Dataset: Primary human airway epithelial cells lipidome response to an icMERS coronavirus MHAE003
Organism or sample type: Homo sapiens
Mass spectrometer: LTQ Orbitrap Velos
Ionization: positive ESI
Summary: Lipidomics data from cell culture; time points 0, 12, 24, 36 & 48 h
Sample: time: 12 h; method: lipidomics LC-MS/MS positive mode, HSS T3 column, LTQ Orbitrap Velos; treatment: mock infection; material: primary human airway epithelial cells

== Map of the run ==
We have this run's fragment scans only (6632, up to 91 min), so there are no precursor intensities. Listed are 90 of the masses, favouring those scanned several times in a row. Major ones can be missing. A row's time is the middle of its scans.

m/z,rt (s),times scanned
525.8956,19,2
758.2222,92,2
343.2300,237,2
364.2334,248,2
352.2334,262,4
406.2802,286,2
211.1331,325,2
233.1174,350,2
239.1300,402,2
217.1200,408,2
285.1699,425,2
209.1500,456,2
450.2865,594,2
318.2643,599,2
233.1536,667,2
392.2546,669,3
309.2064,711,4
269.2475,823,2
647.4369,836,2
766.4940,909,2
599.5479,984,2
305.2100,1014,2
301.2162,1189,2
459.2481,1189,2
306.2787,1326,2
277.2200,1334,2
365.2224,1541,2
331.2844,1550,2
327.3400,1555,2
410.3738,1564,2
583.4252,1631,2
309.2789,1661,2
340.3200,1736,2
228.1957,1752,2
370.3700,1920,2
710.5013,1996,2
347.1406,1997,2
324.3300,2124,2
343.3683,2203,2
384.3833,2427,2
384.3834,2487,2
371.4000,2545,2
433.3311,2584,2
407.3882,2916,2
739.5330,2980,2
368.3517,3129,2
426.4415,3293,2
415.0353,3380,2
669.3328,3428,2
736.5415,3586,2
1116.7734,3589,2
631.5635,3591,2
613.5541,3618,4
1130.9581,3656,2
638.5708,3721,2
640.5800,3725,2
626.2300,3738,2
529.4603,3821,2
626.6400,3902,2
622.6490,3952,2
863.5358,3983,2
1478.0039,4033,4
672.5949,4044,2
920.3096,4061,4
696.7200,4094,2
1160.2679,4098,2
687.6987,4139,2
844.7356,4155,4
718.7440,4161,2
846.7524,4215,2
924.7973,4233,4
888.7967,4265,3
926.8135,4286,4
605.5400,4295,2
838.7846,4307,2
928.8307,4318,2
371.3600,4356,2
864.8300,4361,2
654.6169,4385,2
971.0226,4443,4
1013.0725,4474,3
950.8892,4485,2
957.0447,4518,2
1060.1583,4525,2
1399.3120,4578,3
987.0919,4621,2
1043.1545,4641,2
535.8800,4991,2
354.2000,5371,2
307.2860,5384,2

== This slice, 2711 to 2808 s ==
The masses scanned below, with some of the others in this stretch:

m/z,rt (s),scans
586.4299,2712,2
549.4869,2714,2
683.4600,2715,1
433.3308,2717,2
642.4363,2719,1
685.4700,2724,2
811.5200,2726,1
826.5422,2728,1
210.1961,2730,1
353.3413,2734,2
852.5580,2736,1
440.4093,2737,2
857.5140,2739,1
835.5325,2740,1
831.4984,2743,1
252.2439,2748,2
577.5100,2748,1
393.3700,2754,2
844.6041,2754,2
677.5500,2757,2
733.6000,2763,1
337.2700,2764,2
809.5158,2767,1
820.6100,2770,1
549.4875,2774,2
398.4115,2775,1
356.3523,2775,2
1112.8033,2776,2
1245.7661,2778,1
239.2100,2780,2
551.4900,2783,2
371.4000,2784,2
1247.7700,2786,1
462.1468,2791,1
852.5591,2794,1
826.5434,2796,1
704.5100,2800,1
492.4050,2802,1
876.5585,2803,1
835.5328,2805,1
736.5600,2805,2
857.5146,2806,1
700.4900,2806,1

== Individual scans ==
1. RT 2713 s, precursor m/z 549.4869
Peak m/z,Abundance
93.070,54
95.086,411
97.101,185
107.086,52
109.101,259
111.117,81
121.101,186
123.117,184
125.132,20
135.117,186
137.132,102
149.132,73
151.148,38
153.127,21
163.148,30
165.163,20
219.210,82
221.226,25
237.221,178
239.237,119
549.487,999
Likely formula C35H66O5 ([M+H-H2O]+, ion C35H65O4+). (p = 0.92). Likely class: Glycerolipids.
Peak formulas, by exact mass:
93.070: C7H9+
95.086: C7H11+
97.101: C7H13+
107.086: C8H11+
109.101: C8H13+
111.117: C8H15+
121.101: C9H13+
123.117: C9H15+
125.132: C9H17+
135.117: C10H15+
137.132: C10H17+
149.132: C11H17+
151.148: C11H19+
153.127: C10H17O+
163.148: C12H19+
165.163: C12H21+
219.210: C16H27+
221.226: C16H29+
237.221: C16H29O+
239.237: C16H31O+
549.487: C35H65O4+ (precursor)

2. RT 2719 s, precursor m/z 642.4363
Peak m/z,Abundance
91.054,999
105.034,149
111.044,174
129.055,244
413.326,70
Likely formula C38H56O7 ([M+NH4]+, ion C38H60NO7+). (p = 0.97).
Structure candidates for C38H56O7 [M+NH4]+, most likely first:
CCCCCCCCCCCCCCCCCC(=O)OCC(O)C1OC(c2ccccc2)OC2COC(c3ccccc3)OC21, p=7%
CC(C)CCCCCCCCCCCCCCC(=O)OCC(O)C1OC(c2ccccc2)OC2COC(c3ccccc3)OC21, p=4%
none of these, p=89%
Peak formulas, by exact mass:
91.054: C7H7+
105.034: C7H5O+
111.044: C6H7O2+
129.055: C6H9O3+
413.326: C24H45O5+

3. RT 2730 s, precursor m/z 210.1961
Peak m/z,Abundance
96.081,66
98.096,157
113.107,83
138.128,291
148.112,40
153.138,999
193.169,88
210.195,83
Likely formula C12H23N3 ([M+H]+, ion C12H24N3+). (p = 0.85).
Peak formulas, by exact mass:
96.081: C6H10N+ (loss of C6H14N2)
98.096: C6H12N+ (loss of C6H12N2)
113.107: C6H13N2+ (loss of C6H11N)
138.128: C9H16N+ (loss of C3H8N2)
153.138: C9H17N2+ (loss of C3H7N)
193.169: C12H21N2+ (loss of NH3)
210.195: C12H24N3+ (precursor)

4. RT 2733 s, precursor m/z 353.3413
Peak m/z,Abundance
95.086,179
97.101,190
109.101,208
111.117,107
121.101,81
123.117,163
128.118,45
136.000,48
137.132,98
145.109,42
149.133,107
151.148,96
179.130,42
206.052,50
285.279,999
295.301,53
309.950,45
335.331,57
Likely formula C23H44O2 ([M+H]+, ion C23H45O2+). (p = 0.88).
Peak formulas, by exact mass:
95.086: C7H11+
97.101: C7H13+
109.101: C8H13+
111.117: C8H15+
121.101: C9H13+
123.117: C9H15+
137.132: C10H17+
149.133: C11H17+
151.148: C11H19+
285.279: C18H37O2+ (loss of C5H8)
295.301: C20H39O+ (loss of C3H6O)
335.331: C23H43O+ (loss of H2O)

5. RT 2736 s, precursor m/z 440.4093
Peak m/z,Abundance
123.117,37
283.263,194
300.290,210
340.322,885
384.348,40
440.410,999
Likely formula C27H53NO3 ([M+H]+, ion C27H54NO3+). (p = 0.94).
Structure candidates for C27H53NO3 [M+H]+, most likely first:
CCCCCCCCCCCCCCCC(=O)OCCN1C(C)(C)CC(O)CC1(C)C (in silico), p=20%
none of these, p=80%
Peak formulas, by exact mass:
123.117: C9H15+
283.263: C18H35O2+ (loss of C9H19NO)
300.290: C18H38NO2+ (loss of C9H16O)
340.322: C21H42NO2+ (loss of C6H12O)
384.348: C23H46NO3+ (loss of C4H8)
440.410: C27H54NO3+ (precursor)

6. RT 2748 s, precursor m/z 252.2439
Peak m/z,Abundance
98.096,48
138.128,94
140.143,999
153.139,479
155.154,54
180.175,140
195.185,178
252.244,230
Likely formula C15H29N3 ([M+H]+, ion C15H30N3+). (p = 0.98).
Peak formulas, by exact mass:
98.096: C6H12N+ (loss of C9H18N2)
138.128: C9H16N+ (loss of C6H14N2)
140.143: C9H18N+ (loss of C6H12N2)
153.139: C9H17N2+ (loss of C6H13N)
155.154: C9H19N2+ (loss of C6H11N)
180.175: C12H22N+ (loss of C3H8N2)
195.185: C12H23N2+ (loss of C3H7N)
252.244: C15H30N3+ (precursor)

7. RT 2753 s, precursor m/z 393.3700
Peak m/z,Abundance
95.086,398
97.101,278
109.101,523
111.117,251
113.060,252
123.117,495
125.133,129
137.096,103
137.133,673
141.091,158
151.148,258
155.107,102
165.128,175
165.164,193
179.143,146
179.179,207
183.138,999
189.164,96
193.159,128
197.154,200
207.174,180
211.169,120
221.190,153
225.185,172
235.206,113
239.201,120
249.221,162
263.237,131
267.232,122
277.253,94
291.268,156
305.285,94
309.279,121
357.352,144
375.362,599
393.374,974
Tentative composition C26H49O2+. (p = 0.82).
Peak formulas, by exact mass:
95.086: C7H11+
97.101: C7H13+
109.101: C8H13+
111.117: C8H15+
113.060: C6H9O2+
123.117: C9H15+
125.133: C9H17+
137.096: C9H13O+
137.133: C10H17+
141.091: C8H13O2+
151.148: C11H19+
155.107: C9H15O2+
165.128: C11H17O+
165.164: C12H21+
179.143: C12H19O+
179.179: C13H23+
183.138: C11H19O2+
189.164: C14H21+
193.159: C13H21O+
197.154: C12H21O2+ (loss of C14H28)
207.174: C14H23O+ (loss of C12H26O)
211.169: C13H23O2+ (loss of C13H26)
221.190: C15H25O+ (loss of C11H24O)
225.185: C14H25O2+ (loss of C12H24)
235.206: C16H27O+ (loss of C10H22O)
239.201: C15H27O2+ (loss of C11H22)
249.221: C17H29O+ (loss of C9H20O)
263.237: C18H31O+ (loss of C8H18O)
267.232: C17H31O2+ (loss of C9H18)
277.253: C19H33O+ (loss of C7H16O)
291.268: C20H35O+ (loss of C6H14O)
305.285: C21H37O+ (loss of C5H12O)
309.279: C20H37O2+ (loss of C6H12)
357.352: C26H45+ (loss of 2 H2O)
375.362: C26H47O+ (loss of H2O)
393.374: C26H49O2+ (precursor)

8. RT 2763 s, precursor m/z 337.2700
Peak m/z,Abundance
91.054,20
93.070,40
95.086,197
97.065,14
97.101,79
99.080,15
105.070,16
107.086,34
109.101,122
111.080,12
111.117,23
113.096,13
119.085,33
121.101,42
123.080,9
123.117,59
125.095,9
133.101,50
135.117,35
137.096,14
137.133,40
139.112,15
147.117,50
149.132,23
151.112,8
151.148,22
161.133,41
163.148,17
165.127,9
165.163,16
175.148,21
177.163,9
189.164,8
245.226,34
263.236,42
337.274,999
The ion is C21H37O3+. (p = 1.00).
Peak formulas, by exact mass:
91.054: C7H7+
93.070: C7H9+
95.086: C7H11+
97.065: C6H9O+
97.101: C7H13+
99.080: C6H11O+
105.070: C8H9+
107.086: C8H11+
109.101: C8H13+
111.080: C7H11O+
111.117: C8H15+
113.096: C7H13O+
119.085: C9H11+
121.101: C9H13+
123.080: C8H11O+
123.117: C9H15+
125.095: C8H13O+
133.101: C10H13+
135.117: C10H15+
137.096: C9H13O+
137.133: C10H17+
139.112: C9H15O+ (loss of C12H22O2)
147.117: C11H15+ (loss of C10H22O3)
149.132: C11H17+ (loss of C10H20O3)
151.112: C10H15O+ (loss of C11H22O2)
151.148: C11H19+ (loss of C10H18O3)
161.133: C12H17+ (loss of C9H20O3)
163.148: C12H19+ (loss of C9H18O3)
165.127: C11H17O+ (loss of C10H20O2)
165.163: C12H21+ (loss of C9H16O3)
175.148: C13H19+ (loss of C8H18O3)
177.163: C13H21+ (loss of C8H16O3)
189.164: C14H21+ (loss of C7H16O3)
245.226: C18H29+ (loss of C3H8O3)
263.236: C18H31O+ (loss of C3H6O2)
337.274: C21H37O3+ (precursor)

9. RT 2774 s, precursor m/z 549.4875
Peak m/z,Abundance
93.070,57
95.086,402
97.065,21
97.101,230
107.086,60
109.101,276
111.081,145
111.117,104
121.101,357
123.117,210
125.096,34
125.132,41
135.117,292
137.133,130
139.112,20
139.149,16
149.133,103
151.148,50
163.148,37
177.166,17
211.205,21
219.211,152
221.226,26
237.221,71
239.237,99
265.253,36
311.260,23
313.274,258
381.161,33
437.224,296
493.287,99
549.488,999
Likely formula C35H66O5 ([M+H-H2O]+, ion C35H65O4+). (p = 0.83). Likely class: Glycerolipids. This scan alone may not settle the call.
Peak formulas, by exact mass:
93.070: C7H9+
95.086: C7H11+
97.065: C6H9O+
97.101: C7H13+
107.086: C8H11+
109.101: C8H13+
111.081: C7H11O+
111.117: C8H15+
121.101: C9H13+
123.117: C9H15+
125.096: C8H13O+
125.132: C9H17+
135.117: C10H15+
137.133: C10H17+
139.112: C9H15O+
139.149: C10H19+
149.133: C11H17+
151.148: C11H19+
163.148: C12H19+
211.205: C14H27O+
219.211: C16H27+
221.226: C16H29+
237.221: C16H29O+
239.237: C16H31O+
265.253: C18H33O+
311.260: C19H35O3+
313.274: C19H37O3+
549.488: C35H65O4+ (precursor)

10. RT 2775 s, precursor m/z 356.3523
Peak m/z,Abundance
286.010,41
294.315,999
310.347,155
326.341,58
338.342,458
Likely formula C22H45NO2 ([M+H]+, ion C22H46NO2+). (p = 0.76).
Peak formulas, by exact mass:
294.315: C20H40N+ (loss of C2H6O2)
310.347: C21H44N+ (loss of CH2O2)
326.341: C21H44NO+ (loss of CH2O)
338.342: C22H44NO+ (loss of H2O)

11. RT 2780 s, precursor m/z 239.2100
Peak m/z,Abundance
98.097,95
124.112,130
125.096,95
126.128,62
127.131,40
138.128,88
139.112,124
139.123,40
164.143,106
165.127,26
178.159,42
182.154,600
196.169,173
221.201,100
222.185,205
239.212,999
The ion is C14H27N2O+. (p = 0.95).
Peak formulas, by exact mass:
98.097: C6H12N+ (loss of C8H15NO)
124.112: C8H14N+ (loss of C6H13NO)
125.096: C8H13O+ (loss of C6H14N2)
126.128: C8H16N+ (loss of C6H11NO)
138.128: C9H16N+ (loss of C5H11NO)
139.112: C9H15O+ (loss of C5H12N2)
139.123: C8H15N2+ (loss of C6H12O)
164.143: C11H18N+ (loss of C3H9NO)
165.127: C11H17O+ (loss of C3H10N2)
178.159: C12H20N+ (loss of C2H7NO)
182.154: C11H20NO+ (loss of C3H7N)
196.169: C12H22NO+ (loss of C2H5N)
221.201: C14H25N2+ (loss of H2O)
222.185: C14H24NO+ (loss of NH3)
239.212: C14H27N2O+ (precursor)

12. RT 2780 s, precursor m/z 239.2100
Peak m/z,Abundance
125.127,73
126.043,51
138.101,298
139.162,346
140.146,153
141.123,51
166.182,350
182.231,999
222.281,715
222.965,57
The ion is C14H27N2O+. This scan alone may not settle the call. Much of the strong signal is not assigned to this ion.

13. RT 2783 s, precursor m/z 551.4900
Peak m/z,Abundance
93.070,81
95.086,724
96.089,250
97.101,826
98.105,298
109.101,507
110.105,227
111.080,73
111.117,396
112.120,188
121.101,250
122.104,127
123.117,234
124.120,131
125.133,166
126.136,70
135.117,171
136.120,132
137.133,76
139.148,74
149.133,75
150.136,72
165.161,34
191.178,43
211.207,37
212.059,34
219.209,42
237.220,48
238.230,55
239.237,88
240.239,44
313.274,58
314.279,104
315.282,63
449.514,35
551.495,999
Low-mass fragments fit 149.133 C11H17+, 139.148 C10H19+, 137.133 C10H17+, 135.117 C10H15+, 125.133 C9H17+, 123.117 C9H15+, 121.101 C9H13+, 111.117 C8H15+, 109.101 C8H13+, 97.101 C7H13+, 95.086 C7H11+, 93.070 C7H9+.

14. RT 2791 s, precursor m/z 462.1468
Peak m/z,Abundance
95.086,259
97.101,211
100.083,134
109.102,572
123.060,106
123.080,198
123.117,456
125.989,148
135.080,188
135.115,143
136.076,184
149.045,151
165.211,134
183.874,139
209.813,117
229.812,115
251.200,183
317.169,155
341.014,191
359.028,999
Likely formula C22H30ClNO4S ([M+Na]+, ion C22H30ClNNaO4S+). (p = 0.77).
Structure candidates for C22H30ClNO4S [M+Na]+, most likely first:
Cc1cc(Cl)ccc1S(=O)(=O)NCC1C2CCC(CC2)C1C=CCCCC(=O)O, p=49%
none of these, p=51%
Peak formulas, by exact mass:
95.086: C7H11+
97.101: C7H13+
109.102: C8H13+
123.080: C8H11O+
123.117: C9H15+
135.080: C9H11O+
136.076: C8H10NO+
251.200: C16H27O2+

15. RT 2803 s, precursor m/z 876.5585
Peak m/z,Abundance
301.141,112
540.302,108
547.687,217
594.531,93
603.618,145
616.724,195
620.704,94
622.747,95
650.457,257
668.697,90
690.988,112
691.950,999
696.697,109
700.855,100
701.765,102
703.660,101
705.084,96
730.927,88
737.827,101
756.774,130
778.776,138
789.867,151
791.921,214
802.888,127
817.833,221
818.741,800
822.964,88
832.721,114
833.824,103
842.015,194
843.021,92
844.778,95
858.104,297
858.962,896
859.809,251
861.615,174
Tentative composition C45H83NO13P+. Much of the strong signal is not assigned to this ion.

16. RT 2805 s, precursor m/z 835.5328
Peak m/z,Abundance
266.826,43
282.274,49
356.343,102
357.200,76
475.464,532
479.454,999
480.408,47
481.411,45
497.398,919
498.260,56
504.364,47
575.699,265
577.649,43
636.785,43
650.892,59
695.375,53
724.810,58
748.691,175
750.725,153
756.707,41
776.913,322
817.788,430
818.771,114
Tentative composition C48H76NaO10+. This scan alone may not settle the call.

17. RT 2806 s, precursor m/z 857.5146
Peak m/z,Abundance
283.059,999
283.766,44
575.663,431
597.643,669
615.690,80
Tentative composition C43H79NaO13P+. This scan alone may not settle the call. Much of the strong signal is not assigned to this ion.

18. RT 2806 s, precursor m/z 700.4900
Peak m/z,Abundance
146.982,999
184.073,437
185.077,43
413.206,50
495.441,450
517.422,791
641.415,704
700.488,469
Level 3: C36H72NO8P | [M+Na]+ | PC 28:0 or isomer. (phosphatidylcholine).
Peak formulas, by exact mass:
146.982: C2H5NaO4P+
413.206: C19H35NaO6P+
641.415: C33H63NaO8P+ (loss of C3H9N)
700.488: C36H72NNaO8P+ (precursor)

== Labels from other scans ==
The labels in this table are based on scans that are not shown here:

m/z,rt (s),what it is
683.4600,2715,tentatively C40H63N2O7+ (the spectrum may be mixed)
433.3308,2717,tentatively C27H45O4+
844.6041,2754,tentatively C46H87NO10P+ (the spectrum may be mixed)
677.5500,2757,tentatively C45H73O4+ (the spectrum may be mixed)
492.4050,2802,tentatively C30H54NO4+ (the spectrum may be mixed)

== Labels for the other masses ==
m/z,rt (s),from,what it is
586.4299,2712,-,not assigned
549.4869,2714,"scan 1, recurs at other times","probably C35H66O5 [M+H-H2O]+ (perhaps background, or a peak's tail)"
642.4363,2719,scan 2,probably C38H56O7 [M+NH4]+
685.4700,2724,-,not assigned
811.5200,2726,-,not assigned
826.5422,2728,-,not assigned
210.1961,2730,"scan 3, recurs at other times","probably C12H23N3 [M+H]+ (perhaps background, or a peak's tail)"
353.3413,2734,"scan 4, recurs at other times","probably C23H44O2 [M+H]+ (perhaps background, or a peak's tail)"
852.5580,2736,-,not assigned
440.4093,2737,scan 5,probably C27H53NO3 [M+H]+
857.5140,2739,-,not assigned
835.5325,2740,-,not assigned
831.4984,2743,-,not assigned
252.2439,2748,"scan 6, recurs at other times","probably C15H29N3 [M+H]+ (perhaps background, or a peak's tail)"
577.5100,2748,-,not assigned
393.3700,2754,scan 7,tentatively C26H49O2+
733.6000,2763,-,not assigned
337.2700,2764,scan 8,C21H37O3+
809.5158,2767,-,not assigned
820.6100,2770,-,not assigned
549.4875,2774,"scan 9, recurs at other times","probably C35H66O5 [M+H-H2O]+ (perhaps background, or a peak's tail)"
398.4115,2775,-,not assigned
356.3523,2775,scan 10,probably C22H45NO2 [M+H]+
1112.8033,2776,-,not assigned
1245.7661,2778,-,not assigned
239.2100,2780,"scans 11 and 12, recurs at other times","C14H27N2O+ (perhaps background, or a peak's tail)"
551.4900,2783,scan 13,not assigned
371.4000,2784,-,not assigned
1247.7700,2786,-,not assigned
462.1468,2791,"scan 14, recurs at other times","probably C22H30ClNO4S [M+Na]+ (perhaps background, or a peak's tail)"
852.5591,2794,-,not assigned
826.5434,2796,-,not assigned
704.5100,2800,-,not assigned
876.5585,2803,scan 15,tentatively C45H83NO13P+ (the spectrum may be mixed)
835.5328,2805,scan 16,tentatively C48H76NaO10+
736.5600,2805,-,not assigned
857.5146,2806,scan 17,tentatively C43H79NaO13P+ (the spectrum may be mixed)
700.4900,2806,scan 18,"tentatively PC 28:0 or an isomer, C36H72NO8P [M+Na]+"